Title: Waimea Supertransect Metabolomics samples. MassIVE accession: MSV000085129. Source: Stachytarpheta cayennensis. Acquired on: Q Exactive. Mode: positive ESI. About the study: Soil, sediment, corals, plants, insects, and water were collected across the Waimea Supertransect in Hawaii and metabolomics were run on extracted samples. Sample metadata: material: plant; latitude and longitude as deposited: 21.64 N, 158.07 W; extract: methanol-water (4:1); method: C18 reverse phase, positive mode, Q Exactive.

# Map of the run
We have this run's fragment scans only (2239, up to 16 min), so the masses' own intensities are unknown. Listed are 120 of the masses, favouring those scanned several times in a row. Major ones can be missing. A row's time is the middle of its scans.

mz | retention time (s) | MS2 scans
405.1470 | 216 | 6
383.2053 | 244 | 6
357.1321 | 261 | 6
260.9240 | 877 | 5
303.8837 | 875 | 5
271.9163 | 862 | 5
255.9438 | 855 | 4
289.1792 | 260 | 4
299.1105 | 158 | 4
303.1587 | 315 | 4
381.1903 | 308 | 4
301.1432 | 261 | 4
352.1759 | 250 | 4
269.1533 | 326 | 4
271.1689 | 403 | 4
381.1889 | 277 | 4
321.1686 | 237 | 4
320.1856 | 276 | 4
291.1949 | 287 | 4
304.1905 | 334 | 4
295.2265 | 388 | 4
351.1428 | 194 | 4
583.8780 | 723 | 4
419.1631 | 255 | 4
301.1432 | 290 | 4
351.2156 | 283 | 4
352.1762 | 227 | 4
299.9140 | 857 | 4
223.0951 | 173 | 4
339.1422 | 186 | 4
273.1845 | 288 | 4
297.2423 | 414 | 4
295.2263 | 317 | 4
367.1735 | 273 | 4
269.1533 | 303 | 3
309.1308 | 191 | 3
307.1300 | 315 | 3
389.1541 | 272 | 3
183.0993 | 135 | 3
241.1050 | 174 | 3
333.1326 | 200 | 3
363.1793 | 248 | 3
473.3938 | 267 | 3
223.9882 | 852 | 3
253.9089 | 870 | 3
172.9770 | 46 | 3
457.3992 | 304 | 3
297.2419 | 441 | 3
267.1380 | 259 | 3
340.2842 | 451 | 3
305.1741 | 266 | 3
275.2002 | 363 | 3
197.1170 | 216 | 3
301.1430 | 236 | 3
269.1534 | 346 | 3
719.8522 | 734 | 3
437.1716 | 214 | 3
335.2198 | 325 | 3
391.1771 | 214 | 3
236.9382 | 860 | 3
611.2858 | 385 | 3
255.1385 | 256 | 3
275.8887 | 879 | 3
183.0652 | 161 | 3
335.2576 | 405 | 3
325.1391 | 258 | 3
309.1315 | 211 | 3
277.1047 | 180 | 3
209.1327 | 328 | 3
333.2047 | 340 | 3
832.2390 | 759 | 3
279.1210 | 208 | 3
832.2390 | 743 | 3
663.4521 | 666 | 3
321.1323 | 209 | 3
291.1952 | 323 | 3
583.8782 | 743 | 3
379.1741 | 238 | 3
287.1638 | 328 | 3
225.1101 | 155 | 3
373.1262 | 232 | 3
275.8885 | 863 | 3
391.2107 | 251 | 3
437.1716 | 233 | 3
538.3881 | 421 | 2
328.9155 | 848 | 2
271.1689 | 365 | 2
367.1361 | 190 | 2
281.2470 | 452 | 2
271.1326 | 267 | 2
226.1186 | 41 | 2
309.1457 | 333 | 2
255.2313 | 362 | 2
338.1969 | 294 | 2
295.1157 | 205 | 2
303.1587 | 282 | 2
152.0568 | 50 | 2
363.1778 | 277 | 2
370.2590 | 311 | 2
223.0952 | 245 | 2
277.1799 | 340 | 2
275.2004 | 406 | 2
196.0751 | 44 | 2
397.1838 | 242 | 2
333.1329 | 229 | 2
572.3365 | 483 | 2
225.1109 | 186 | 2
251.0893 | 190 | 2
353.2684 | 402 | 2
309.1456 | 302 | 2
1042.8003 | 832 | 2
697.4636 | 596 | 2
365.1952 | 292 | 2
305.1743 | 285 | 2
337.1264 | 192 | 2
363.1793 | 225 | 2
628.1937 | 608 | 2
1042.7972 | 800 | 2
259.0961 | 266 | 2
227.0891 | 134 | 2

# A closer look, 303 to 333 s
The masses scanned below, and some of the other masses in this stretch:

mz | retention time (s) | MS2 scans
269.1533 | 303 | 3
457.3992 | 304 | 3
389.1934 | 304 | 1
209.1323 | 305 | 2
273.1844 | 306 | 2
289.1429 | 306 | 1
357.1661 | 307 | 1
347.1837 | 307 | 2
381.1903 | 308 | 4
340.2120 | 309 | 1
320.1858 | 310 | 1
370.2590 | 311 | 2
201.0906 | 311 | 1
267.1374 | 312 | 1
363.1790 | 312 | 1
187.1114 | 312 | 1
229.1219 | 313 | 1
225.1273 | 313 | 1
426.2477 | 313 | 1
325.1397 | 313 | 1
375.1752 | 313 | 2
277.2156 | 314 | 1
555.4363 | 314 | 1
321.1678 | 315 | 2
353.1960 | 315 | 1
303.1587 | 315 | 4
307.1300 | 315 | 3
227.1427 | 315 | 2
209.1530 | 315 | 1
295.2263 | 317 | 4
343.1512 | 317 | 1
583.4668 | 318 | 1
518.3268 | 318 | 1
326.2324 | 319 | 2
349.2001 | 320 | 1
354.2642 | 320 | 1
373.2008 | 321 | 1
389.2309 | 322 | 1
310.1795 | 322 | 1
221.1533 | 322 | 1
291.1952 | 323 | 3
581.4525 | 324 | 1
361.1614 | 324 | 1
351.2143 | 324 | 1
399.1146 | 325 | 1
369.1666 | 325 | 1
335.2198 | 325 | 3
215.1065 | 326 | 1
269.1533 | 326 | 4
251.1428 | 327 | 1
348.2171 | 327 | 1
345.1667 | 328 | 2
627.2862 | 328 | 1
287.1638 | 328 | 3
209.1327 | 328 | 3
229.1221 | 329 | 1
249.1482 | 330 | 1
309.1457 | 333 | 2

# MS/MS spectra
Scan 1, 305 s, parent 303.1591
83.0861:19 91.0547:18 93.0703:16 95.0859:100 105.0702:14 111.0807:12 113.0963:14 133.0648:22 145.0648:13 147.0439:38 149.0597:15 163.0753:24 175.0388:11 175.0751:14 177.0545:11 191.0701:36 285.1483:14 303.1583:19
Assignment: Ion formula C18H23O4+; adduct and structure open.
Assigned peaks: 83.0861 = C6H11+; 91.0547 = C7H7+; 93.0703 = C7H9+; 95.0859 = C7H11+; 105.0702 = C8H9+; 111.0807 = C7H11O+; 113.0963 = C7H13O+; 133.0648 = C9H9O+; 145.0648 = C10H9O+; 147.0439 = C9H7O2+; 149.0597 = C9H9O2+; 163.0753 = C10H11O2+; 175.0388 = C10H7O3+; 175.0751 = C11H11O2+; 177.0545 = C10H9O3+; 191.0701 = C11H11O3+; 285.1483 = C18H21O3+ (loss of H2O); 303.1583 = precursor

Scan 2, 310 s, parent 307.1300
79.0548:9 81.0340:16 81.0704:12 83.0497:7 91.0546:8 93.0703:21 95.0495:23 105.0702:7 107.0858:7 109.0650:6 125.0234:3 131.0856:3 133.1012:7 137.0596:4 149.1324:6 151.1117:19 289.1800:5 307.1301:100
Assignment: Ion formula C18H20NaO3+; adduct and structure open. This ion alone may not settle the call.
Assigned peaks: 79.0548 = C6H7+; 81.0340 = C5H5O+; 81.0704 = C6H9+; 83.0497 = C5H7O+; 91.0546 = C7H7+; 93.0703 = C7H9+; 95.0495 = C6H7O+; 105.0702 = C8H9+; 107.0858 = C8H11+; 109.0650 = C7H9O+; 125.0234 = C6H5O3+; 131.0856 = C10H11+; 133.1012 = C10H13+; 137.0596 = C8H9O2+; 149.1324 = C11H17+; 151.1117 = C10H15O+; 307.1301 = precursor

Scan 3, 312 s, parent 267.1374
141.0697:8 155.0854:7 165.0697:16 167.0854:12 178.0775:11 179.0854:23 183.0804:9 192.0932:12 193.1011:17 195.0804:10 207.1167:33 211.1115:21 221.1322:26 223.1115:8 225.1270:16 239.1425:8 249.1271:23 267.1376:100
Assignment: Ion formula C18H19O2+; adduct and structure open.
Assigned peaks: 141.0697 = C11H9+; 155.0854 = C12H11+; 165.0697 = C13H9+; 167.0854 = C13H11+; 178.0775 = C14H10+•; 179.0854 = C14H11+ (loss of C4H8O2); 183.0804 = C13H11O+ (loss of C5H8O); 192.0932 = C15H12+•; 193.1011 = C15H13+ (loss of C3H6O2); 195.0804 = C14H11O+ (loss of C4H8O); 207.1167 = C16H15+ (loss of C2H4O2); 211.1115 = C15H15O+ (loss of C3H4O); 221.1322 = C17H17+ (loss of CH2O2); 223.1115 = C16H15O+ (loss of C2H4O); 225.1270 = C16H17O+ (loss of C2H2O); 239.1425 = C17H19O+ (loss of CO); 249.1271 = C18H17O+ (loss of H2O); 267.1376 = precursor

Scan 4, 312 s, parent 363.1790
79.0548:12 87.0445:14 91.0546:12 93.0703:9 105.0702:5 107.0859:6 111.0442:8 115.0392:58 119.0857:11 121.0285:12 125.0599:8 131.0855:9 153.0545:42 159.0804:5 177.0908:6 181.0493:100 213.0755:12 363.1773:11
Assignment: C20H27O6+; most likely C20H26O6 as [M+H]+. No structure assigned.
Assigned peaks: 79.0548 = C6H7+; 87.0445 = C4H7O2+; 91.0546 = C7H7+; 93.0703 = C7H9+; 105.0702 = C8H9+; 107.0859 = C8H11+; 111.0442 = C6H7O2+; 115.0392 = C5H7O3+; 119.0857 = C9H11+; 121.0285 = C7H5O2+; 125.0599 = C7H9O2+; 131.0855 = C10H11+; 153.0545 = C8H9O3+; 159.0804 = C11H11O+; 177.0908 = C11H13O2+; 181.0493 = C9H9O4+; 213.0755 = C10H13O5+; 363.1773 = precursor

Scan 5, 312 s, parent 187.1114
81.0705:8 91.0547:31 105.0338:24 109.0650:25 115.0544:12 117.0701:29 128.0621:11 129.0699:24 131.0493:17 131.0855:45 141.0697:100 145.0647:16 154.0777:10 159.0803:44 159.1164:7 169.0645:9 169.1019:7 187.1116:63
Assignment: Ion formula C13H15O+; adduct and structure open.
Assigned peaks: 81.0705 = C6H9+; 91.0547 = C7H7+ (loss of C6H8O); 105.0338 = C7H5O+ (loss of C6H10); 109.0650 = C7H9O+ (loss of C6H6); 115.0544 = C9H7+ (loss of C4H8O); 117.0701 = C9H9+ (loss of C4H6O); 128.0621 = C10H8+•; 129.0699 = C10H9+ (loss of C3H6O); 131.0493 = C9H7O+ (loss of C4H8); 131.0855 = C10H11+ (loss of C3H4O); 141.0697 = C11H9+ (loss of C2H6O); 145.0647 = C10H9O+ (loss of C3H6); 159.0803 = C11H11O+ (loss of C2H4); 159.1164 = C12H15+ (loss of CO); 169.1019 = C13H13+ (loss of H2O); 187.1116 = precursor

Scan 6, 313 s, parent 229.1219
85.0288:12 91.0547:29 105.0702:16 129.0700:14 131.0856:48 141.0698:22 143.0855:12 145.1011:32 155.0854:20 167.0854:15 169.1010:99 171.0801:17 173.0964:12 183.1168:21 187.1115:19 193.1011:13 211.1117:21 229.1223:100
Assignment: Ion formula C15H17O2+; adduct and structure open.
Assigned peaks: 85.0288 = C4H5O2+; 91.0547 = C7H7+; 105.0702 = C8H9+; 129.0700 = C10H9+; 131.0856 = C10H11+ (loss of C5H6O2); 141.0698 = C11H9+ (loss of C4H8O2); 143.0855 = C11H11+ (loss of C4H6O2); 145.1011 = C11H13+ (loss of C4H4O2); 155.0854 = C12H11+ (loss of C3H6O2); 167.0854 = C13H11+ (loss of C2H6O2); 169.1010 = C13H13+ (loss of C2H4O2); 171.0801 = C12H11O+ (loss of C3H6O); 173.0964 = C12H13O+ (loss of C3H4O); 183.1168 = C14H15+ (loss of CH2O2); 187.1115 = C13H15O+ (loss of C2H2O); 193.1011 = C15H13+ (loss of 2 H2O); 211.1117 = C15H15O+ (loss of H2O); 229.1223 = precursor

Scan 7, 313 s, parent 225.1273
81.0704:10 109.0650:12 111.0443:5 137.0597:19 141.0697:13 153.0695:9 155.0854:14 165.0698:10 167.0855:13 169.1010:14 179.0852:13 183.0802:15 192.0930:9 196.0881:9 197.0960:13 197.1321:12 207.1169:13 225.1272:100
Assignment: Ion formula C16H17O+; adduct and structure open.
Assigned peaks: 81.0704 = C6H9+; 109.0650 = C7H9O+; 141.0697 = C11H9+ (loss of C5H8O); 153.0695 = C12H9+ (loss of C4H8O); 155.0854 = C12H11+ (loss of C4H6O); 165.0698 = C13H9+ (loss of C3H8O); 167.0855 = C13H11+ (loss of C3H6O); 169.1010 = C13H13+ (loss of C3H4O); 179.0852 = C14H11+ (loss of C2H6O); 183.0802 = C13H11O+ (loss of C3H6); 192.0930 = C15H12+•; 196.0881 = C14H12O+•; 197.0960 = C14H13O+ (loss of C2H4); 197.1321 = C15H17+ (loss of CO); 207.1169 = C16H15+ (loss of H2O); 225.1272 = precursor

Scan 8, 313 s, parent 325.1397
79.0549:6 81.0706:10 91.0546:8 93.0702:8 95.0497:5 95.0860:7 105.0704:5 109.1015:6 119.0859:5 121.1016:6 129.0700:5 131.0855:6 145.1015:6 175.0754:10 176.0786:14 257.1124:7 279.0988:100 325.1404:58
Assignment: C18H22NaO4+; most likely C18H22O4 as [M+Na]+. No structure assigned.
Assigned peaks: 79.0549 = C6H7+; 81.0706 = C6H9+; 91.0546 = C7H7+; 93.0702 = C7H9+; 95.0497 = C6H7O+; 95.0860 = C7H11+; 105.0704 = C8H9+; 109.1015 = C8H13+; 119.0859 = C9H11+; 121.1016 = C9H13+; 129.0700 = C10H9+; 131.0855 = C10H11+; 145.1015 = C11H13+; 175.0754 = C11H11O2+; 279.0988 = C16H16NaO3+ (loss of C2H6O); 325.1404 = precursor

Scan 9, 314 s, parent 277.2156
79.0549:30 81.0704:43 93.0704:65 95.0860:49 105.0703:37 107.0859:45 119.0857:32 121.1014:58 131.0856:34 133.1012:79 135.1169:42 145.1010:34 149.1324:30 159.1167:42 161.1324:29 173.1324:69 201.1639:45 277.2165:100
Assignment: Ion formula C18H29O2+; adduct and structure open.
Assigned peaks: 79.0549 = C6H7+; 81.0704 = C6H9+; 93.0704 = C7H9+; 95.0860 = C7H11+; 105.0703 = C8H9+; 107.0859 = C8H11+; 119.0857 = C9H11+; 121.1014 = C9H13+; 131.0856 = C10H11+; 133.1012 = C10H13+; 135.1169 = C10H15+; 145.1010 = C11H13+; 149.1324 = C11H17+; 159.1167 = C12H15+; 161.1324 = C12H17+; 173.1324 = C13H17+; 201.1639 = C15H21+ (loss of C3H8O2); 277.2165 = precursor

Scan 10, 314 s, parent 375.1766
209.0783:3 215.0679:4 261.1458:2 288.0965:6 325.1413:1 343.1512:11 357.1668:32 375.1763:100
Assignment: Ion formula probably C19H28NaO6+. This ion alone may not settle the call.
Assigned peaks: 209.0783 = C9H14NaO4+; 215.0679 = C11H12NaO3+; 261.1458 = C14H22NaO3+; 288.0965 = C14H17NaO5+•; 343.1512 = C18H24NaO5+ (loss of CH4O); 357.1668 = C19H26NaO5+ (loss of H2O); 375.1763 = precursor

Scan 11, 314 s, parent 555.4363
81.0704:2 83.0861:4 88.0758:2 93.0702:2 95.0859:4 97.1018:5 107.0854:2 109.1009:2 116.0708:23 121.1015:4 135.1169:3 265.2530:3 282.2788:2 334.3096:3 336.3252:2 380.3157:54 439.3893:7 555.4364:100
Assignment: Ion formula C31H59N2O6+; adduct and structure open. Class: Carboxylic acids and derivatives.
Assigned peaks: 81.0704 = C6H9+; 83.0861 = C6H11+; 95.0859 = C7H11+; 97.1018 = C7H13+; 116.0708 = C5H10NO2+; 121.1015 = C9H13+; 135.1169 = C10H15+; 265.2530 = C18H33O+; 334.3096 = C22H40NO+; 380.3157 = C23H42NO3+; 439.3893 = C26H51N2O3+; 555.4364 = precursor

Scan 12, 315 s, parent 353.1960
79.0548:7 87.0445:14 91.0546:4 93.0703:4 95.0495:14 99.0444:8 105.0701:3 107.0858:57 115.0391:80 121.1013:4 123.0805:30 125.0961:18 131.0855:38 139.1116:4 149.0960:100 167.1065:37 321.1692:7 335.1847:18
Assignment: Ion formula probably C19H29O6+.
Assigned peaks: 79.0548 = C6H7+; 87.0445 = C4H7O2+; 95.0495 = C6H7O+; 99.0444 = C5H7O2+; 107.0858 = C8H11+; 115.0391 = C5H7O3+; 123.0805 = C8H11O+; 125.0961 = C8H13O+; 131.0855 = C10H11+; 139.1116 = C9H15O+; 149.0960 = C10H13O+; 167.1065 = C10H15O2+; 321.1692 = C18H25O5+ (loss of CH4O); 335.1847 = C19H27O5+ (loss of H2O)

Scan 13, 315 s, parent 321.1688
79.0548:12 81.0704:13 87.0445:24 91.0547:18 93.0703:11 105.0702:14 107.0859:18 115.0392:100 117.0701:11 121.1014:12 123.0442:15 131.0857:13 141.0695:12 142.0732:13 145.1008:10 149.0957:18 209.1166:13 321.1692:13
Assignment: Ion formula probably C18H25O5+.
Assigned peaks: 79.0548 = C6H7+; 81.0704 = C6H9+; 87.0445 = C4H7O2+; 91.0547 = C7H7+; 93.0703 = C7H9+; 105.0702 = C8H9+; 107.0859 = C8H11+; 115.0392 = C5H7O3+; 117.0701 = C9H9+; 121.1014 = C9H13+; 123.0442 = C7H7O2+; 131.0857 = C10H11+; 141.0695 = C11H9+; 145.1008 = C11H13+; 149.0957 = C10H13O+; 209.1166 = C12H17O3+; 321.1692 = precursor

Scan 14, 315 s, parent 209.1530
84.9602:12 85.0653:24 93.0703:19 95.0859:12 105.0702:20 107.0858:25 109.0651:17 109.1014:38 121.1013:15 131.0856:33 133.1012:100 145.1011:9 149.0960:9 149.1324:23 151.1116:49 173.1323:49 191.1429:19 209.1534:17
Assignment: Ion formula C13H21O2+; adduct and structure open.
Assigned peaks: 85.0653 = C5H9O+; 93.0703 = C7H9+; 95.0859 = C7H11+; 105.0702 = C8H9+; 107.0858 = C8H11+; 109.0651 = C7H9O+; 109.1014 = C8H13+; 121.1013 = C9H13+ (loss of C4H8O2); 131.0856 = C10H11+; 133.1012 = C10H13+ (loss of C3H8O2); 145.1011 = C11H13+; 149.0960 = C10H13O+ (loss of C3H8O); 149.1324 = C11H17+ (loss of C2H4O2); 151.1116 = C10H15O+ (loss of C3H6O); 173.1323 = C13H17+ (loss of 2 H2O); 191.1429 = C13H19O+ (loss of H2O); 209.1534 = precursor

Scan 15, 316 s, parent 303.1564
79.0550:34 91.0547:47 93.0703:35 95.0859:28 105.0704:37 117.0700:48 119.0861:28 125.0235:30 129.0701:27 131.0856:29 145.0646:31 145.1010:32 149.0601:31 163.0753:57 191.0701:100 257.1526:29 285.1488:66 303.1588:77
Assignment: Elutes with scan 8, and together they fit one molecule, C18H22O4, as [M+Na]+ there and [M+H]+ here. From this scan alone: Ion formula probably C16H24NaO4+.
Assigned peaks: 79.0550 = C6H7+; 91.0547 = C7H7+; 93.0703 = C7H9+; 95.0859 = C7H11+; 105.0704 = C8H9+; 117.0700 = C9H9+; 119.0861 = C9H11+; 125.0235 = C6H5O3+; 129.0701 = C10H9+; 131.0856 = C10H11+; 145.0646 = C10H9O+; 145.1010 = C11H13+; 149.0601 = C9H9O2+; 163.0753 = C10H11O2+; 191.0701 = C11H11O3+; 257.1526 = C15H22NaO2+ (loss of CH2O2); 303.1588 = precursor

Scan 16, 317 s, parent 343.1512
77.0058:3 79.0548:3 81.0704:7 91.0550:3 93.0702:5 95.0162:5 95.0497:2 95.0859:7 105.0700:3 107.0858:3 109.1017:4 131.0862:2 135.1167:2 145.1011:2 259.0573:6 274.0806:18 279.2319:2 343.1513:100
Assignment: Ion formula probably C18H24NaO5+.
Assigned peaks: 79.0548 = C6H7+; 81.0704 = C6H9+; 91.0550 = C7H7+; 93.0702 = C7H9+; 95.0497 = C6H7O+; 95.0859 = C7H11+; 105.0700 = C8H9+; 107.0858 = C8H11+; 109.1017 = C8H13+; 131.0862 = C10H11+; 135.1167 = C10H15+; 145.1011 = C11H13+; 259.0573 = C12H12NaO5+ (loss of C6H12); 274.0806 = C13H15NaO5+•; 343.1513 = precursor

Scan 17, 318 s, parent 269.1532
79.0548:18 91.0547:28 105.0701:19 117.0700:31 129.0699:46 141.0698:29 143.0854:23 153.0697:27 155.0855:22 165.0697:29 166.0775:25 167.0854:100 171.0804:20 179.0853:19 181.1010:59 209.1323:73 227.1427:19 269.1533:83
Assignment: Ion formula C18H21O2+; adduct and structure open.
Assigned peaks: 79.0548 = C6H7+; 91.0547 = C7H7+; 105.0701 = C8H9+; 117.0700 = C9H9+; 129.0699 = C10H9+; 141.0698 = C11H9+; 143.0854 = C11H11+; 153.0697 = C12H9+; 155.0855 = C12H11+; 165.0697 = C13H9+; 166.0775 = C13H10+•; 167.0854 = C13H11+; 171.0804 = C12H11O+ (loss of C6H10O); 179.0853 = C14H11+ (loss of C4H10O2); 181.1010 = C14H13+ (loss of C4H8O2); 209.1323 = C16H17+ (loss of C2H4O2); 227.1427 = C16H19O+ (loss of C2H2O); 269.1533 = precursor

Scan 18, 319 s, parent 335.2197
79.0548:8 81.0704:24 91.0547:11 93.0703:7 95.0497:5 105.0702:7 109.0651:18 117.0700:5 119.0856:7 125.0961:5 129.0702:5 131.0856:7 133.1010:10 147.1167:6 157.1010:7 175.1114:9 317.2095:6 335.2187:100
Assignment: Tentative: 7-hydroxy-1,4a-dimethyl-9-oxo-7-propan-2-yl-2,3,4,4b,5,6,10,10a-octahydrophenanthrene-1-carboxylic acid (C20H30O4, [M+H]+), CC(C)C1(O)C=C2C(=O)CC3C(C)(C(=O)O)CCCC3(C)C2CC1, or a close isomer. Compound class: Lipids and lipid-like molecules / Prenol lipids.
Assigned peaks: 79.0548 = C6H7+; 81.0704 = C6H9+; 91.0547 = C7H7+; 93.0703 = C7H9+; 95.0497 = C6H7O+; 105.0702 = C8H9+; 109.0651 = C7H9O+; 117.0700 = C9H9+; 119.0856 = C9H11+; 129.0702 = C10H9+; 131.0856 = C10H11+; 133.1010 = C10H13+; 147.1167 = C11H15+; 157.1010 = C12H13+; 335.2187 = precursor

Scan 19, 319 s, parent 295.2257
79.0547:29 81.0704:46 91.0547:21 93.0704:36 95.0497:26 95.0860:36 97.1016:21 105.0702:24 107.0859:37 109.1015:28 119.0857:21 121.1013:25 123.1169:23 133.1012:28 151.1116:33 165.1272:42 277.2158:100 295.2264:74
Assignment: Ion formula C18H31O3+; adduct and structure open.
Assigned peaks: 79.0547 = C6H7+; 81.0704 = C6H9+; 91.0547 = C7H7+; 93.0704 = C7H9+; 95.0497 = C6H7O+; 95.0860 = C7H11+; 97.1016 = C7H13+; 105.0702 = C8H9+; 107.0859 = C8H11+; 109.1015 = C8H13+; 119.0857 = C9H11+; 121.1013 = C9H13+; 123.1169 = C9H15+; 133.1012 = C10H13+; 151.1116 = C10H15O+; 165.1272 = C11H17O+; 277.2158 = C18H29O2+ (loss of H2O); 295.2264 = precursor

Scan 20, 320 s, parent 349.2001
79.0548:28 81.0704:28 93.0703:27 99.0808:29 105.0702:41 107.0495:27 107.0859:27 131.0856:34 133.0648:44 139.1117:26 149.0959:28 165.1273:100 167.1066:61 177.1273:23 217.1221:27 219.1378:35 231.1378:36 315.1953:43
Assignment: C20H29O5+; most likely C20H28O5 as [M+H]+. No structure assigned.
Assigned peaks: 79.0548 = C6H7+; 81.0704 = C6H9+; 93.0703 = C7H9+; 99.0808 = C6H11O+; 105.0702 = C8H9+; 107.0495 = C7H7O+; 107.0859 = C8H11+; 131.0856 = C10H11+; 133.0648 = C9H9O+; 139.1117 = C9H15O+; 149.0959 = C10H13O+; 165.1273 = C11H17O+; 167.1066 = C10H15O2+; 177.1273 = C12H17O+; 217.1221 = C14H17O2+; 219.1378 = C14H19O2+; 231.1378 = C15H19O2+

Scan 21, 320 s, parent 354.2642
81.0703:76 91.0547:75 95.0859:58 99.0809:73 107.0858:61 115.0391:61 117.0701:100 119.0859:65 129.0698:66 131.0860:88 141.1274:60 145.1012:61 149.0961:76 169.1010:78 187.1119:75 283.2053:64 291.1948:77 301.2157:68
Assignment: Ion formula C20H36NO4+; adduct and structure open.
Assigned peaks: 81.0703 = C6H9+; 91.0547 = C7H7+; 95.0859 = C7H11+; 99.0809 = C6H11O+; 107.0858 = C8H11+; 115.0391 = C5H7O3+; 117.0701 = C9H9+; 119.0859 = C9H11+; 129.0698 = C10H9+; 131.0860 = C10H11+; 141.1274 = C9H17O+; 145.1012 = C11H13+; 149.0961 = C10H13O+; 169.1010 = C13H13+; 187.1119 = C13H15O+; 283.2053 = C20H27O+; 291.1948 = C18H27O3+; 301.2157 = C20H29O2+ (loss of 2 H2O + NH3)

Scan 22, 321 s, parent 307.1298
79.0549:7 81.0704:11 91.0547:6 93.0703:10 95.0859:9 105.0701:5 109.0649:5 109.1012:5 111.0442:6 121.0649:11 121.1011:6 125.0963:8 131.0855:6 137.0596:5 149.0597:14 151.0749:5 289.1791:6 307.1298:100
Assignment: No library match. Candidate ion formulas, none certain: C13H24O6P+, score 0.22. Low-mass fragments fit 131.0855 C10H11+, 121.1011 C9H13+, 109.1012 C8H13+, 105.0701 C8H9+, 95.0859 C7H11+, 93.0703 C7H9+, 91.0547 C7H7+, 81.0704 C6H9+, 79.0549 C6H7+.

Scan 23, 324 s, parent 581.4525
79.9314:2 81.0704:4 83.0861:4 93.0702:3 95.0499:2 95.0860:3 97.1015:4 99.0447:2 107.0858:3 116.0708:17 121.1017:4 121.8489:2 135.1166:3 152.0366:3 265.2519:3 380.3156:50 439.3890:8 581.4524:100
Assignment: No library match. Candidate ion formulas, none certain: C33H61N2O6+, score 0.31. Low-mass fragments fit 135.1166 C10H15+, 121.1017 C9H13+, 116.0708 C5H10NO2+, 107.0858 C8H11+, 97.1015 C7H13+, 95.0860 C7H11+, 95.0499 C6H7O+, 93.0702 C7H9+, 83.0861 C6H11+, 81.0704 C6H9+.

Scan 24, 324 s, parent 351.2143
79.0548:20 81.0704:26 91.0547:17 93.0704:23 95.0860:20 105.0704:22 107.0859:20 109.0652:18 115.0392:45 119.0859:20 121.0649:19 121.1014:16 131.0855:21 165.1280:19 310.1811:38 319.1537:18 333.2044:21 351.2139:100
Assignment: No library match. No formula scored well. Neutral losses: H2O to 333.2044. Low-mass fragments fit 165.1280 C11H17O+, 131.0855 C10H11+, 121.1014 C9H13+, 119.0859 C9H11+, 115.0392 C5H7O3+, 109.0652 C7H9O+, 107.0859 C8H11+, 105.0704 C8H9+, 95.0860 C7H11+, 93.0704 C7H9+, 91.0547 C7H7+, 81.0704 C6H9+, 79.0548 C6H7+.

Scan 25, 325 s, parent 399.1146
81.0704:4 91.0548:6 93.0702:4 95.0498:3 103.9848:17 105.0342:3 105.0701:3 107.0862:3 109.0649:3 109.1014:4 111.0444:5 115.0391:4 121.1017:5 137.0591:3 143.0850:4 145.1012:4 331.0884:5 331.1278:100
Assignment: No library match. Candidate ion formulas, none certain: C15H29O6P2S+, score 0.08. Low-mass fragments fit 111.0444 C6H7O2+, 91.0548 C7H7+.

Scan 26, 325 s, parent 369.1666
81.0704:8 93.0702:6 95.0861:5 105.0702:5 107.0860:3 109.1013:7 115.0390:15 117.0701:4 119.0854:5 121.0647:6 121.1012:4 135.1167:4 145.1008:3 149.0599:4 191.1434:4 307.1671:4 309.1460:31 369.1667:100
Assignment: C20H26NaO5+; most likely C20H26O5 as [M+Na]+. No structure assigned.
Assigned peaks: 81.0704 = C6H9+; 93.0702 = C7H9+; 95.0861 = C7H11+; 105.0702 = C8H9+; 107.0860 = C8H11+; 109.1013 = C8H13+; 115.0390 = C5H7O3+; 117.0701 = C9H9+; 119.0854 = C9H11+; 121.0647 = C8H9O+; 121.1012 = C9H13+; 135.1167 = C10H15+; 145.1008 = C11H13+; 149.0599 = C9H9O2+; 191.1434 = C13H19O+; 307.1671 = C19H24NaO2+ (loss of CH2O3); 309.1460 = C18H22NaO3+ (loss of C2H4O2); 369.1667 = precursor

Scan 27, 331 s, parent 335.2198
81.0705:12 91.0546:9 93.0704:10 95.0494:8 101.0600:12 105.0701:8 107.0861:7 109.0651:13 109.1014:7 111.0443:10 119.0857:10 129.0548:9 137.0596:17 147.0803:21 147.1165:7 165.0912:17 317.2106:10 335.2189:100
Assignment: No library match. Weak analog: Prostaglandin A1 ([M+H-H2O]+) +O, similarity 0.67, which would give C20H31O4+. Candidate ion formulas, none certain: C20H31O4+, score 0.88. If C20H31O4+: peaks explained: 317.2106 C20H29O3+, 165.0912 C10H13O2+, 147.1165 C11H15+, 147.0803 C10H11O+, 137.0596 C8H9O2+, 129.0548 C6H9O3+, 119.0857 C9H11+, 111.0443 C6H7O2+, 109.1014 C8H13+, 109.0651 C7H9O+, 107.0861 C8H11+, 105.0701 C8H9+, 101.0600 C5H9O2+, 95.0494 C6H7O+, 93.0704 C7H9+, 91.0546 C7H7+, 81.0705 C6H9+. Neutral losses: H2O to 317.2106.

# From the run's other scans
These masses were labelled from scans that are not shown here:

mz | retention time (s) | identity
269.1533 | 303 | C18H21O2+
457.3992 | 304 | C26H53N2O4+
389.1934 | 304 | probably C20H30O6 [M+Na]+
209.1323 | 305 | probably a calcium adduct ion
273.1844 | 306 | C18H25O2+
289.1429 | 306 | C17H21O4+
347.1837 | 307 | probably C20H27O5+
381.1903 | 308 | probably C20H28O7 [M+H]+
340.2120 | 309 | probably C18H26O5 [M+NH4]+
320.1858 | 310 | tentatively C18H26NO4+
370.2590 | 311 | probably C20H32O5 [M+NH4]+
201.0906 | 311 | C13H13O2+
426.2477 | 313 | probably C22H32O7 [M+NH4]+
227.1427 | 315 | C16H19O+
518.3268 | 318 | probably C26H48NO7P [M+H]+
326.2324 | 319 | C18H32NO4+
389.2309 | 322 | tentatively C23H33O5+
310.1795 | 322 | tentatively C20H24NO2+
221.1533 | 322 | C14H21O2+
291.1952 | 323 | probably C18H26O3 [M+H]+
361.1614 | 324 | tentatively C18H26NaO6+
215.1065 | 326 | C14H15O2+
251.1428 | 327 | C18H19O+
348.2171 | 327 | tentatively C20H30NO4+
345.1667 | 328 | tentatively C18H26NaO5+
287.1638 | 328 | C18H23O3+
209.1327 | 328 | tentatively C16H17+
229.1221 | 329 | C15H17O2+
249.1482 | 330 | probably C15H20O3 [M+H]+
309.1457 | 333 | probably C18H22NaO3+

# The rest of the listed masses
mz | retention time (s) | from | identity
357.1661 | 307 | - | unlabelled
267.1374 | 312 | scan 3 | C18H19O2+
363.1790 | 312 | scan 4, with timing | probably [M+H-H2O]+ of the molecule that gives 381.1903 (C20H28O7)
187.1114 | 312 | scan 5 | C13H15O+
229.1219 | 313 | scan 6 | C15H17O2+
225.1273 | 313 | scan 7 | C16H17O+
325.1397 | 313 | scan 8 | probably C18H22O4 [M+Na]+
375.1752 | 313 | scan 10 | tentatively C19H28NaO6+
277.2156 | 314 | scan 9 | C18H29O2+
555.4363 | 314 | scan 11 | C31H59N2O6+
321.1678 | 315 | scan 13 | tentatively C18H25O5+
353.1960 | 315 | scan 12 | tentatively C19H29O6+
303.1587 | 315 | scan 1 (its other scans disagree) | C18H23O4+
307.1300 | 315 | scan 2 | probably C18H20NaO3+
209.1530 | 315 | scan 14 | C13H21O2+
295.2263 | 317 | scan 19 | C18H31O3+
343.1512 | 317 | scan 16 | tentatively C18H24NaO5+
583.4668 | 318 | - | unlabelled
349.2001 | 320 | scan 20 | probably C20H28O5 [M+H]+
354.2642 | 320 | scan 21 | C20H36NO4+
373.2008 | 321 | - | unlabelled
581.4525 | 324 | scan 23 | unlabelled
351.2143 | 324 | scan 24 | unlabelled
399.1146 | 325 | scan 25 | unlabelled
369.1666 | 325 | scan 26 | probably C20H26O5 [M+Na]+
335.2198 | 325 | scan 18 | tentatively 7-hydroxy-1,4a-dimethyl-9-oxo-7-propan-2-yl-2,3,4,4b,5,6,10,10a-octahydrophenanthrene-1-carboxylic acid or an isomer, C20H30O4 [M+H]+
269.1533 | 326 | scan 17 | C18H21O2+
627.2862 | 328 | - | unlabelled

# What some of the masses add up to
- At 308 s, 2 masses probably come from one molecule, C20H28O7: 381.1903 [M+H]+ and 363.1790 [M+H-H2O]+.